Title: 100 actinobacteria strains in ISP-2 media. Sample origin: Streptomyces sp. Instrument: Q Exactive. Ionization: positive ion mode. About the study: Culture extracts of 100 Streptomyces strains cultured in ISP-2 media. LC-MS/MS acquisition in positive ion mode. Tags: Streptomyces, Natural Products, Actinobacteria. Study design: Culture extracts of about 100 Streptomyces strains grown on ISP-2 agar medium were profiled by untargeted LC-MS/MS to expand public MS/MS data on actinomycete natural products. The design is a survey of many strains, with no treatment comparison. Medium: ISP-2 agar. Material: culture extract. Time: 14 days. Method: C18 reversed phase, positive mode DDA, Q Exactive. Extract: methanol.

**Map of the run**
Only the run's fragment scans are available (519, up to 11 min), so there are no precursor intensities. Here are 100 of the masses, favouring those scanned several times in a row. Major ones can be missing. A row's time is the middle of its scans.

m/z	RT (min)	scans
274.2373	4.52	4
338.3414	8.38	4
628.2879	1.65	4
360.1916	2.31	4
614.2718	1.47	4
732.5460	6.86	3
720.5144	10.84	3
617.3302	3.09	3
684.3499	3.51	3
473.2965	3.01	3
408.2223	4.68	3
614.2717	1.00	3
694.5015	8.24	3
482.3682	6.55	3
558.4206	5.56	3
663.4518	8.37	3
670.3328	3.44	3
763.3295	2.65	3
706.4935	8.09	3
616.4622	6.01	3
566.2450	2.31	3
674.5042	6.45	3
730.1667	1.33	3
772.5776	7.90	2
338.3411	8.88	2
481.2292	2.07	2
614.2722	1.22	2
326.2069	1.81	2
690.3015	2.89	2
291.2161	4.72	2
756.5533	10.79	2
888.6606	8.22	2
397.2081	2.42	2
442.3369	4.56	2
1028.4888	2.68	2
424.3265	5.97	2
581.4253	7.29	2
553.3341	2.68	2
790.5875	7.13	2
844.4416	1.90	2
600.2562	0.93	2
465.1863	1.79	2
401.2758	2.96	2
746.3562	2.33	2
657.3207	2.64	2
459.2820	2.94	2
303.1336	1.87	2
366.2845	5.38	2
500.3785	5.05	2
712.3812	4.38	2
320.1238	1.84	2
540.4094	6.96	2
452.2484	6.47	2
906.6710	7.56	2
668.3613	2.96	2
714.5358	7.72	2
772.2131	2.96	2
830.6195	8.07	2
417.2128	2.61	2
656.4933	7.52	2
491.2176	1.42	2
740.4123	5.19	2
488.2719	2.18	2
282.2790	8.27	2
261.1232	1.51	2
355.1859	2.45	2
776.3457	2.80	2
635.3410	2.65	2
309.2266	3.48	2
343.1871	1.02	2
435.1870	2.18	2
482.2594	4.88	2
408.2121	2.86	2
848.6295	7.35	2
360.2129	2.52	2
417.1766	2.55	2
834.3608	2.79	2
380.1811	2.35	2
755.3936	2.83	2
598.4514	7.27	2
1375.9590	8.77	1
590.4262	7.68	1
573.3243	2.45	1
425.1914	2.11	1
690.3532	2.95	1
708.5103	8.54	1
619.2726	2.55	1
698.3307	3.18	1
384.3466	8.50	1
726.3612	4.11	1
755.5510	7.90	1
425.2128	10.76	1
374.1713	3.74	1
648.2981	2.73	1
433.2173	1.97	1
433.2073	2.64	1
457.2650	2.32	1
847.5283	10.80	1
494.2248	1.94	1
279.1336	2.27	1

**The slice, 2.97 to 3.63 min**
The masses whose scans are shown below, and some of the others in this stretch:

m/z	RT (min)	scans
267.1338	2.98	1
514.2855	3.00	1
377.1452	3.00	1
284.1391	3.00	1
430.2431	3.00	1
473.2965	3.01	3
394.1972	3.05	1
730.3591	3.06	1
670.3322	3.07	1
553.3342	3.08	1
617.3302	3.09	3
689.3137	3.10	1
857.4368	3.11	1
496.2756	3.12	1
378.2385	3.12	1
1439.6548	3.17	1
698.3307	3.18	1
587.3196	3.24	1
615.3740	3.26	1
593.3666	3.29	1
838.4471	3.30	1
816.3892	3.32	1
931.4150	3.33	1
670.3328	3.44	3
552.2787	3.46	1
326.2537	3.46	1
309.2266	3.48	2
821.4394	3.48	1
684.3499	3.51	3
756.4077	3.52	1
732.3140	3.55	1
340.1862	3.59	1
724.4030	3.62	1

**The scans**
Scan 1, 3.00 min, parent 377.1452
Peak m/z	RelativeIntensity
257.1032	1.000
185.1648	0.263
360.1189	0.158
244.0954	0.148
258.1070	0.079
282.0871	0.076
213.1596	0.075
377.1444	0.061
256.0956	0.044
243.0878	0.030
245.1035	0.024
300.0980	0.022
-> [M+H]+ of C17H20N4O6, probably Riboflavin, Cc1cc2nc3c(=O)[nH]c(=O)nc-3n(CC(O)C(O)C(O)CO)c2cc1C. Estimated probability 0.78.
Assigned peaks:
- m/z 282.0871 C15H12N3O3+
- m/z 360.1189 C17H18N3O6+ (NH3 lost)
- m/z 377.1444 C17H21N4O6+ precursor
Candidates for C17H20N4O6 [M+H]+, with the chance of each:
- 0.78 Riboflavin, Cc1cc2nc3c(=O)[nH]c(=O)nc-3n(CC(O)C(O)C(O)CO)c2cc1C
- 0.22 something else

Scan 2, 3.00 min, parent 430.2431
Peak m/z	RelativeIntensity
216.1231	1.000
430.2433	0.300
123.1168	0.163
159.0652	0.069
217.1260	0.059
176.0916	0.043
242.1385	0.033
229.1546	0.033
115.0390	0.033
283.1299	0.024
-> [M+H]+ of C21H35NO8, probably COC(=O)CCC(=O)OCCN1C(C)(C)CC(OC(=O)CCC(=O)OC)CC1(C)C. Estimated probability 0.77. Class: Carboxylic acids and derivatives.
Assigned peaks:
- m/z 123.1168 C9H15+
- m/z 159.0652 C7H11O4+ from *CCOC(=O)CCC(=O)OC
- m/z 176.0916 C7H14NO4+
- m/z 216.1231 C10H18NO4+
- m/z 430.2433 C21H36NO8+ precursor
Candidates for C21H35NO8 [M+H]+, with the chance of each:
- 0.77 COC(=O)CCC(=O)OCCN1C(C)(C)CC(OC(=O)CCC(=O)OC)CC1(C)C
- 0.23 something else

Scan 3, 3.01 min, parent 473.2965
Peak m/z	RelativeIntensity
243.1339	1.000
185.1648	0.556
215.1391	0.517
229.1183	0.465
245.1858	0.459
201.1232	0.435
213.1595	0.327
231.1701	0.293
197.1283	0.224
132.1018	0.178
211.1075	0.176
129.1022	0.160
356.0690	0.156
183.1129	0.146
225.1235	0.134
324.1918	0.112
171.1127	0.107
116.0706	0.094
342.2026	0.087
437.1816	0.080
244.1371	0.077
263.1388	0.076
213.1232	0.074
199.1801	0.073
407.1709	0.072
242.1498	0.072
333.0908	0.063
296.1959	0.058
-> C22H41N4O7+; most likely C22H40N4O7 as [M+H]+. No structure assigned. Estimated probability 0.97.
Assigned peaks:
- m/z 116.0706 C5H10NO2+
- m/z 129.1022 C6H13N2O+
- m/z 132.1018 C6H14NO2+
- m/z 171.1127 C8H15N2O2+
- m/z 183.1129 C9H15N2O2+
- m/z 185.1648 C10H21N2O+
- m/z 197.1283 C10H17N2O2+
- m/z 199.1801 C11H23N2O+
- m/z 201.1232 C9H17N2O3+
- m/z 211.1075 C10H15N2O3+
- m/z 213.1232 C10H17N2O3+
- m/z 213.1595 C11H21N2O2+
- m/z 215.1391 C10H19N2O3+
- m/z 225.1235 C11H17N2O3+
- m/z 229.1183 C10H17N2O4+
- m/z 231.1701 C11H23N2O3+
- m/z 242.1498 C11H20N3O3+
- m/z 243.1339 C11H19N2O4+
- m/z 245.1858 C12H25N2O3+
- m/z 296.1959 C15H26N3O3+ (C7H15NO4 lost)
- m/z 324.1918 C16H26N3O4+ (C6H15NO3 lost)
- m/z 342.2026 C16H28N3O5+ (C6H13NO2 lost)

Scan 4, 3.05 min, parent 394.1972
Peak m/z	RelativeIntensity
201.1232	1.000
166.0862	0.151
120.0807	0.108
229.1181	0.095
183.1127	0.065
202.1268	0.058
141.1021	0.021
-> Tentatively Asp-Ile-Phe, CCC(C)C(NC(=O)C(N)CC(=O)O)C(=O)NC(Cc1ccccc1)C(=O)O or a related isomer (C19H27N3O6, [M+H]+). Estimated probability 0.51. Class: Polypeptides.
Assigned peaks:
- m/z 120.0807 C8H10N+
- m/z 166.0862 C9H12NO2+
- m/z 183.1127 C9H15N2O2+
- m/z 201.1232 C9H17N2O3+ (C10H11NO3 lost)
- m/z 229.1181 C10H17N2O4+ (C9H11NO2 lost)

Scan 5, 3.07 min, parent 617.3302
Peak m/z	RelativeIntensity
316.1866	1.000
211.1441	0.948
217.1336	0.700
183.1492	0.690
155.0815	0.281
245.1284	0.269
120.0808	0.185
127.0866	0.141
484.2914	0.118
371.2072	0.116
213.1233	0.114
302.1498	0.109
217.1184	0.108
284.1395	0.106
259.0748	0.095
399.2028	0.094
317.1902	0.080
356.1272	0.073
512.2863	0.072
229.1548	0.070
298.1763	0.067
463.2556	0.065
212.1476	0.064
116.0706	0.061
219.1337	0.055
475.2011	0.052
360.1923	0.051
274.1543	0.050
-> C30H45N6O8+; most likely C30H44N6O8 as [M+H]+. No structure assigned. Estimated probability 0.94. Class: Polypeptides.
Assigned peaks:
- m/z 116.0706 C5H10NO2+
- m/z 120.0808 C8H10N+
- m/z 127.0866 C6H11N2O+
- m/z 155.0815 C7H11N2O2+
- m/z 183.1492 C10H19N2O+
- m/z 211.1441 C11H19N2O2+
- m/z 213.1233 C10H17N2O3+
- m/z 217.1336 C13H17N2O+
- m/z 219.1337 C9H19N2O4+
- m/z 229.1548 C11H21N2O3+
- m/z 245.1284 C14H17N2O2+
- m/z 259.0748 C18H11O2+
- m/z 274.1543 C15H20N3O2+
- m/z 284.1395 C16H18N3O2+
- m/z 298.1763 C14H24N3O4+
- m/z 302.1498 C16H20N3O3+
- m/z 316.1866 C14H26N3O5+
- m/z 360.1923 C19H26N3O4+
- m/z 463.2556 C23H35N4O6+ (C7H10N2O2 lost)
- m/z 512.2863 C27H38N5O5+ (C3H7NO3 lost)
Candidates for C30H44N6O8 [M+H]+, with the chance of each:
- 0.08 CC(C)CC(NC(=O)C1CCCN1C(=O)C(Cc1ccccc1)NC(=O)C1CCCN1C(=O)CN)C(=O)NC(CO)C(=O)O (in silico)
- 0.08 CCC(C)C(NC(=O)C1CCCN1C(=O)C(Cc1ccccc1)NC(=O)C1CCCN1C(=O)CN)C(=O)NC(CO)C(=O)O (in silico)
- 0.84 something else

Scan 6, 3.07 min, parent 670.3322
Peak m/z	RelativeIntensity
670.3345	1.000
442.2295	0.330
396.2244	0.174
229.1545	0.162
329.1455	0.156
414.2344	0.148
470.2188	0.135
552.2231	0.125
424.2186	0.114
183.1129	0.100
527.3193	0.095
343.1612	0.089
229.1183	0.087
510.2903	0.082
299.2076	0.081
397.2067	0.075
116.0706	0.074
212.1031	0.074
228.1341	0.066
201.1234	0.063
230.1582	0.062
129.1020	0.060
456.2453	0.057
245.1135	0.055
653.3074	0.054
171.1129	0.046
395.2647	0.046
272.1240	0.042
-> Ranked ion formulas (unconfirmed): C35H48N3O10+ 0.29. Mass differences fit NH3 to 653.3074. By mass alone: 171.1129 C8H15N2O2+, 116.0706 C5H10NO2+.

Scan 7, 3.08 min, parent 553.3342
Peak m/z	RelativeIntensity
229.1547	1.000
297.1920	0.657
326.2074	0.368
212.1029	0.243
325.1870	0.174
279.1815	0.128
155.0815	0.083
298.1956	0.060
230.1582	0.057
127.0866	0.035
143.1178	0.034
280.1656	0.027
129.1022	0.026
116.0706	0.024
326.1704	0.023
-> Tentative composition C26H45N6O7+. Estimated probability 0.65.
Assigned peaks:
- m/z 155.0815 C7H11N2O2+
- m/z 212.1029 C9H14N3O3+
- m/z 229.1547 C11H21N2O3+
- m/z 325.1870 C15H25N4O4+
- m/z 326.2074 C16H28N3O4+

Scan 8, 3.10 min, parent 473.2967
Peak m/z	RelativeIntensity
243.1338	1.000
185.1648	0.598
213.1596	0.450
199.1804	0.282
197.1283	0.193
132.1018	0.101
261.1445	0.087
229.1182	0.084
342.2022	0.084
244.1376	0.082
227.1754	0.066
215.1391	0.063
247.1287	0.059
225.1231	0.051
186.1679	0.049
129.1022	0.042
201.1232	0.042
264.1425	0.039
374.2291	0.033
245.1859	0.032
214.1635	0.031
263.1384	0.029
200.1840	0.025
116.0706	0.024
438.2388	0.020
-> C22H41N4O7+; most likely C22H40N4O7 as [M+H]+. No structure assigned. Estimated probability 0.98.
Assigned peaks:
- m/z 129.1022 C6H13N2O+
- m/z 132.1018 C6H14NO2+
- m/z 185.1648 C10H21N2O+
- m/z 197.1283 C10H17N2O2+
- m/z 199.1804 C11H23N2O+
- m/z 201.1232 C9H17N2O3+
- m/z 213.1596 C11H21N2O2+
- m/z 215.1391 C10H19N2O3+
- m/z 225.1231 C11H17N2O3+
- m/z 227.1754 C12H23N2O2+
- m/z 229.1182 C10H17N2O4+
- m/z 243.1338 C11H19N2O4+
- m/z 247.1287 C10H19N2O5+
- m/z 261.1445 C11H21N2O5+
- m/z 342.2022 C16H28N3O5+ (C6H13NO2 lost)

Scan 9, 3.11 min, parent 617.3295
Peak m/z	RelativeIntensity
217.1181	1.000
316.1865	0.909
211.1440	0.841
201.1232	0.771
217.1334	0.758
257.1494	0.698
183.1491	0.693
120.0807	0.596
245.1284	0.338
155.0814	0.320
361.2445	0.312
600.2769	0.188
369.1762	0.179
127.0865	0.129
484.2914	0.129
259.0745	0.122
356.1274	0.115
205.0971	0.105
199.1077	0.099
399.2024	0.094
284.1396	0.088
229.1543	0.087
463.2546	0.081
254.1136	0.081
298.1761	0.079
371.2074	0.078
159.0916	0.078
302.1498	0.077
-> C30H45N6O8+; most likely C30H44N6O8 as [M+H]+. No structure assigned. Estimated probability 0.90. Class: Polypeptides. A better scan would help confirm this.
Assigned peaks:
- m/z 120.0807 C8H10N+
- m/z 127.0865 C6H11N2O+
- m/z 155.0814 C7H11N2O2+
- m/z 159.0916 C10H11N2+
- m/z 183.1491 C10H19N2O+
- m/z 199.1077 C9H15N2O3+
- m/z 201.1232 C9H17N2O3+
- m/z 205.0971 C11H13N2O2+
- m/z 211.1440 C11H19N2O2+
- m/z 217.1181 C9H17N2O4+
- m/z 217.1334 C13H17N2O+
- m/z 229.1543 C11H21N2O3+
- m/z 245.1284 C14H17N2O2+
- m/z 254.1136 C11H16N3O4+
- m/z 257.1494 C12H21N2O4+
- m/z 259.0745 C18H11O2+
- m/z 284.1396 C16H18N3O2+
- m/z 298.1761 C14H24N3O4+
- m/z 302.1498 C16H20N3O3+
- m/z 316.1865 C14H26N3O5+
- m/z 356.1274 C20H20O6+•
- m/z 361.2445 C16H33N4O5+
- m/z 369.1762 C16H25N4O6+
- m/z 463.2546 C23H35N4O6+ (C7H10N2O2 lost)
Candidates for C30H44N6O8 [M+H]+, with the chance of each:
- 0.07 CC(C)CC(NC(=O)C1CCCN1C(=O)C(Cc1ccccc1)NC(=O)C1CCCN1C(=O)CN)C(=O)NC(CO)C(=O)O (in silico)
- 0.06 CCC(C)C(NC(=O)C1CCCN1C(=O)C(Cc1ccccc1)NC(=O)C1CCCN1C(=O)CN)C(=O)NC(CO)C(=O)O (in silico)
- 0.87 something else

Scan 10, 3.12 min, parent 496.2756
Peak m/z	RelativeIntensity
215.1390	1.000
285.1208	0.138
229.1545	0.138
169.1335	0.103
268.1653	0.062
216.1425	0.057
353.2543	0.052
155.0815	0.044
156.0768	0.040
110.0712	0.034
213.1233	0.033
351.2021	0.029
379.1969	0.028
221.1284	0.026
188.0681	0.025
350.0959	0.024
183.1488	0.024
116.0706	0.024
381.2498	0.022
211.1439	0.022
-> Tentative composition C23H38N5O7+. Estimated probability 0.68.
Assigned peaks:
- m/z 155.0815 C7H11N2O2+
- m/z 156.0768 C6H10N3O2+
- m/z 169.1335 C9H17N2O+
- m/z 215.1390 C10H19N2O3+
- m/z 229.1545 C11H21N2O3+
- m/z 268.1653 C13H22N3O3+

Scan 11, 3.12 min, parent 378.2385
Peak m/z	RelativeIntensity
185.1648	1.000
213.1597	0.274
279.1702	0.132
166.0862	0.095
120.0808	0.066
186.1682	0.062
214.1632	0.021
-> Tentatively Val-Leu-Phe, CC(C)CC(NC(=O)C(N)C(C)C)C(=O)NC(Cc1ccccc1)C(=O)O or a related isomer (C20H31N3O4, [M+H]+). Estimated probability 0.53. Class: Polypeptides.
Assigned peaks:
- m/z 120.0808 C8H10N+
- m/z 166.0862 C9H12NO2+
- m/z 185.1648 C10H21N2O+ (C10H11NO3 lost)
- m/z 213.1597 C11H21N2O2+ (C9H11NO2 lost)
- m/z 279.1702 C15H23N2O3+ (C5H9NO lost)
Candidates for C20H31N3O4 [M+H]+, with the chance of each:
- 0.04 Val-Leu-Phe, CC(C)CC(NC(=O)C(N)C(C)C)C(=O)NC(Cc1ccccc1)C(=O)O
- 0.04 Val-Ile-Phe, CCC(C)C(NC(=O)C(N)C(C)C)C(=O)NC(Cc1ccccc1)C(=O)O
- 0.04 Ile-Val-Phe, CCC(C)C(N)C(=O)NC(C(=O)NC(Cc1ccccc1)C(=O)O)C(C)C
- 0.03 Leu-Val-Phe, CC(C)CC(N)C(=O)NC(C(=O)NC(Cc1ccccc1)C(=O)O)C(C)C
- 0.85 something else

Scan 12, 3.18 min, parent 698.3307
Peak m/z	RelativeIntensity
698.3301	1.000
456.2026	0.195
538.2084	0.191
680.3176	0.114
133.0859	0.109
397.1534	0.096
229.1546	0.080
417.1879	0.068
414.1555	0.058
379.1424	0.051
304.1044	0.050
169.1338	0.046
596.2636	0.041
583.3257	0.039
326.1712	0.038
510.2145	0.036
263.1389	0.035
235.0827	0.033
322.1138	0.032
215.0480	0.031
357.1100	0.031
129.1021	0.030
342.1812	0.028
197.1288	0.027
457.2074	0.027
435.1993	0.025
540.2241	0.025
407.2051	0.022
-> Mass differences fit H2O to 680.3176. By mass alone: 169.1338 C9H17N2O+.

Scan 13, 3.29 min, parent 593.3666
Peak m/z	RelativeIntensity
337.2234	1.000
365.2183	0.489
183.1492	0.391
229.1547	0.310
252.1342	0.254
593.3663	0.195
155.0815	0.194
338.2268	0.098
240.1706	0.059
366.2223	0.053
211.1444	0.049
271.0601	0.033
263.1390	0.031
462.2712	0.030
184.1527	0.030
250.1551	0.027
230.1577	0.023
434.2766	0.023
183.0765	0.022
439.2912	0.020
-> Tentative composition C29H49N6O7+. Estimated probability 0.59.
Assigned peaks:
- m/z 155.0815 C7H11N2O2+
- m/z 183.1492 C10H19N2O+
- m/z 211.1444 C11H19N2O2+
- m/z 229.1547 C11H21N2O3+
- m/z 240.1706 C12H22N3O2+
- m/z 252.1342 C12H18N3O3+
- m/z 365.2183 C18H29N4O4+
- m/z 593.3663 C29H49N6O7+ precursor

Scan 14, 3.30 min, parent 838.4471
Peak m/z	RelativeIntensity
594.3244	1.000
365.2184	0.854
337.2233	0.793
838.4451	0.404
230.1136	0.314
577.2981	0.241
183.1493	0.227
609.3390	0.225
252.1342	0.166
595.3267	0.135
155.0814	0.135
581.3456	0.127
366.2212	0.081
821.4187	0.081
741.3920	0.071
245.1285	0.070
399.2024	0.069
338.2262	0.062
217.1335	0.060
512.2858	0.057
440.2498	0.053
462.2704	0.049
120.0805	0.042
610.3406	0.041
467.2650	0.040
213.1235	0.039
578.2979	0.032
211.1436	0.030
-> Tentatively CCC(C)C(NC(=O)C1CCCN1C(=O)CNC(=O)C1CCCN1C(=O)C(Cc1ccccc1)NC(=O)C1CCCN1)C(=O)N1CCCC1C(=O)NC(CC(N)=O)C(=O)O or a related isomer (C41H59N9O10, [M+H]+). Estimated probability 0.51. Class: Peptidomimetics.
Assigned peaks:
- m/z 120.0805 C8H10N+
- m/z 155.0814 C7H11N2O2+
- m/z 183.1493 C10H19N2O+
- m/z 217.1335 C13H17N2O+
- m/z 245.1285 C14H17N2O2+
- m/z 252.1342 C12H18N3O3+
- m/z 741.3920 C36H53N8O9+ (C5H7NO lost)
- m/z 821.4187 C41H57N8O10+ (NH3 lost)
- m/z 838.4451 C41H60N9O10+ precursor

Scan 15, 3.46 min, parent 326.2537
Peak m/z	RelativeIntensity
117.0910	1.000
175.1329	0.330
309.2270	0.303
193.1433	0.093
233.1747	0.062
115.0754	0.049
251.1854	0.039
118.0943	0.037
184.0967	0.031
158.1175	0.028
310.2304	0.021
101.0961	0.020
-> Tentatively PPG (5), CC(O)COC(C)COC(C)COC(C)COC(C)CO or a related isomer (C15H32O6, [M+NH4]+). Estimated probability 0.57. Class: Organooxygen compounds.
Assigned peaks:
- m/z 115.0754 C6H11O2+
- m/z 117.0910 C6H13O2+
- m/z 175.1329 C9H19O3+
- m/z 193.1433 C9H21O4+ (C6H15NO2 lost)
- m/z 233.1747 C12H25O4+
- m/z 309.2270 C15H33O6+ (NH3 lost)
Candidates for C15H32O6 [M+NH4]+, with the chance of each:
- 0.33 PPG (5), CC(O)COC(C)COC(C)COC(C)COC(C)CO
- 0.22 OCCCOCCCOCCCOCCCOCCCO
- 0.06 CC(O)COCC(C)OCC(C)OCC(C)OCC(C)O (in silico)
- 0.04 CC(O)COC(C)COCC(C)OCC(C)OCC(C)O
- 0.03 CC(O)COCC(C)OC(C)COCC(C)OC(C)CO
- 0.32 something else

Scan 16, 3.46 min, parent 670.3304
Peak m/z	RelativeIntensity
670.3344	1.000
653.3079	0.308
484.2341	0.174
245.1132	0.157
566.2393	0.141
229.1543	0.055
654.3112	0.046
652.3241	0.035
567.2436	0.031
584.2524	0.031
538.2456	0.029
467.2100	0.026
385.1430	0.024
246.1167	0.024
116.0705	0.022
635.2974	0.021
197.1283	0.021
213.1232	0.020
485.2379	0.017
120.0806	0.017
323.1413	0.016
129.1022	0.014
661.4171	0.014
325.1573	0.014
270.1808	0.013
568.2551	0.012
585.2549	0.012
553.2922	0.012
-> Ion C37H42F2N7O3+; neutral C37H41F2N7O3, RDBE 20; structure open.
Assigned peaks:
- m/z 116.0705 C5H10NO2+
- m/z 120.0806 C8H10N+
- m/z 129.1022 C6H13N2O+
- m/z 197.1283 C10H17N2O2+
- m/z 213.1232 C10H17N2O3+
- m/z 229.1543 C11H21N2O3+
- m/z 270.1808 C13H24N3O3+
- m/z 467.2100 C28H27N4O3+
- m/z 484.2341 C28H30N5O3+ (C9H12F2N2 lost)
- m/z 566.2393 C33H30F2N5O2+ (C4H12N2O lost)
- m/z 635.2974 C37H37F2N6O2+ (H2O + NH3 lost)
- m/z 652.3241 C37H40F2N7O2+ (H2O lost)
- m/z 653.3079 C37H39F2N6O3+ (NH3 lost)
- m/z 670.3344 C37H42F2N7O3+ precursor

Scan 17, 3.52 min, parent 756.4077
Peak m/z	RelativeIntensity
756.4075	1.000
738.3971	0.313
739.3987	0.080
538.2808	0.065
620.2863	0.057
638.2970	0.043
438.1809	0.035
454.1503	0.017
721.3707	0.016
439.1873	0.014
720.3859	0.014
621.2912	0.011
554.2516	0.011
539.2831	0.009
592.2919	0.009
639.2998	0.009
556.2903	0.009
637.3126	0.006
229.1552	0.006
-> Mass differences fit H2O to 738.3971.

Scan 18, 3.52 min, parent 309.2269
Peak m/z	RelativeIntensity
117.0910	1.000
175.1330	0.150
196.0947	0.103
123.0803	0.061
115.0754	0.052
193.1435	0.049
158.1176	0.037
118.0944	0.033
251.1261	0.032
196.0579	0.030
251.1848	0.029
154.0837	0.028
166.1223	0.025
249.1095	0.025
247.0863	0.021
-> Comes out with scan 15, and the two masses fit one molecule, C15H32O6, as [M+NH4]+ there and [M+H]+ here. So this ion is probably C15H33O6+.
Assigned peaks:
- m/z 115.0754 C6H11O2+
- m/z 117.0910 C6H13O2+ (C9H20O4 lost)
- m/z 123.0803 C8H11O+
- m/z 175.1330 C9H19O3+ (C6H14O3 lost)
- m/z 193.1435 C9H21O4+ (C6H12O2 lost)
Candidates for C15H32O6 [M+H]+, with the chance of each:
- 0.19 PPG (5), CC(O)COC(C)COC(C)COC(C)COC(C)CO
- 0.10 OCCCOCCCOCCCOCCCOCCCO
- 0.08 CC(O)COCC(C)OC(C)COCC(C)OC(C)CO
- 0.05 CC(O)COC(C)COCC(C)OCC(C)OCC(C)O
- 0.03 CC(O)COCC(C)OCC(C)OCC(C)OCC(C)O (in silico)
- 0.55 something else

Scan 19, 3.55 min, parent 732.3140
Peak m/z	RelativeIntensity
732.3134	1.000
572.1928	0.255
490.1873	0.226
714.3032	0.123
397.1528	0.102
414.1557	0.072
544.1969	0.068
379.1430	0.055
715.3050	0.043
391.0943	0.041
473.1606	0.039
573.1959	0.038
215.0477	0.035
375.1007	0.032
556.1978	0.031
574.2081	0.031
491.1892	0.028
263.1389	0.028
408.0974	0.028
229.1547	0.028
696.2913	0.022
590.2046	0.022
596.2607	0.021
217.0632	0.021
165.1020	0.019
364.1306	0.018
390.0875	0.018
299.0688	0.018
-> Ranked ion formulas (unconfirmed): C39H46N3O11+ 0.09. Mass differences fit H2O to 714.3032.

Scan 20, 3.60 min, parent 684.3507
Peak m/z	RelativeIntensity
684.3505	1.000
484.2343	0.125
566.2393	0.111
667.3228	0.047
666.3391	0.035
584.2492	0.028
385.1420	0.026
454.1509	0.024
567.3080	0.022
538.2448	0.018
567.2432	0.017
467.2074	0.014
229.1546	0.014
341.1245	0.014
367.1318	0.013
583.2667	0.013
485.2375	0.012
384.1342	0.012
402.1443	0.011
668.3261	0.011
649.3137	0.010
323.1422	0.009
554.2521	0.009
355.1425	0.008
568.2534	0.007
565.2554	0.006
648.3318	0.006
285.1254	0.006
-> C35H45F3N7O4+ fits the precursor's mass; [M+H]+ of C35H44F3N7O4. Structure not assigned.
Assigned peaks:
- m/z 229.1546 C11H21N2O3+
- m/z 566.2393 C30H31F3N5O3+ (C5H14N2O lost)
- m/z 568.2534 C30H33F3N5O3+ (C5H12N2O lost)
- m/z 584.2492 C30H33F3N5O4+ (C5H12N2 lost)
- m/z 649.3137 C35H40F3N6O3+ (H2O + NH3 lost)
- m/z 666.3391 C35H43F3N7O3+ (H2O lost)
- m/z 667.3228 C35H42F3N6O4+ (NH3 lost)
- m/z 684.3505 C35H45F3N7O4+ precursor

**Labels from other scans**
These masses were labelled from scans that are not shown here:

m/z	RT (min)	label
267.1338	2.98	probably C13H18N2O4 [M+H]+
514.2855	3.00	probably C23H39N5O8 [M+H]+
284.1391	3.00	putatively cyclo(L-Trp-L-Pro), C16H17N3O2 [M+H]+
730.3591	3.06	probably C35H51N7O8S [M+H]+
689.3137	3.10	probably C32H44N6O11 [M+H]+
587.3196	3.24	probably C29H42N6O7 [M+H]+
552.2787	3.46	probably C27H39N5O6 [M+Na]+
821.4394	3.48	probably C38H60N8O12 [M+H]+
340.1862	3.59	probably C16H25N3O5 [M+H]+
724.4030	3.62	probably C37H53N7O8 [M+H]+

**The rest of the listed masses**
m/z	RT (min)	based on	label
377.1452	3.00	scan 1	likely Riboflavin, C17H20N4O6 [M+H]+
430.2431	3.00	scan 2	likely COC(=O)CCC(=O)OCCN1C(C)(C)CC(OC(=O)CCC(=O)OC)CC1(C)C, C21H35NO8 [M+H]+, usually a lab contaminant
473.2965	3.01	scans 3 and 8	probably C22H40N4O7 [M+H]+
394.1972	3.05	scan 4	tentatively Asp-Ile-Phe or an isomer, C19H27N3O6 [M+H]+
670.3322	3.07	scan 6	unknown
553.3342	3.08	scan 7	tentatively C26H45N6O7+
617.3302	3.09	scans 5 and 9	probably C30H44N6O8 [M+H]+
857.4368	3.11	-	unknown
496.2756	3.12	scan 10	tentatively C23H38N5O7+
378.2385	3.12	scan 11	tentatively Val-Leu-Phe or an isomer, C20H31N3O4 [M+H]+
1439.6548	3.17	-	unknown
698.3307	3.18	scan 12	unknown
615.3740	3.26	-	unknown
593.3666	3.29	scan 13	tentatively C29H49N6O7+
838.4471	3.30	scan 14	tentatively CCC(C)C(NC(=O)C1CCCN1C(=O)CNC(=O)C1CCCN1C(=O)C(Cc1ccccc1)NC(=O)C1CCCN1)C(=O)N1CCCC1C(=O)NC(CC(N)=O)C(=O)O or an isomer, C41H59N9O10 [M+H]+
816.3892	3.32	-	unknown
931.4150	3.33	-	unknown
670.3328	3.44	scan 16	C37H42F2N7O3+
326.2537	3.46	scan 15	tentatively PPG (5) or an isomer, C15H32O6 [M+NH4]+, usually a lab contaminant
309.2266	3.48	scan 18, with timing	probably [M+H]+ of the molecule that gives 326.2537 (tentatively PPG (5) or an isomer), usually a lab contaminant
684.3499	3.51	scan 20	probably C35H44F3N7O4 [M+H]+
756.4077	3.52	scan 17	unknown
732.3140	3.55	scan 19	unknown

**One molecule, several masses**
- At 3.46 min, 2 masses probably come from one molecule, tentatively PPG (5) or an isomer (C15H32O6), usually a lab contaminant: 326.2537 [M+NH4]+ and 309.2266 [M+H]+.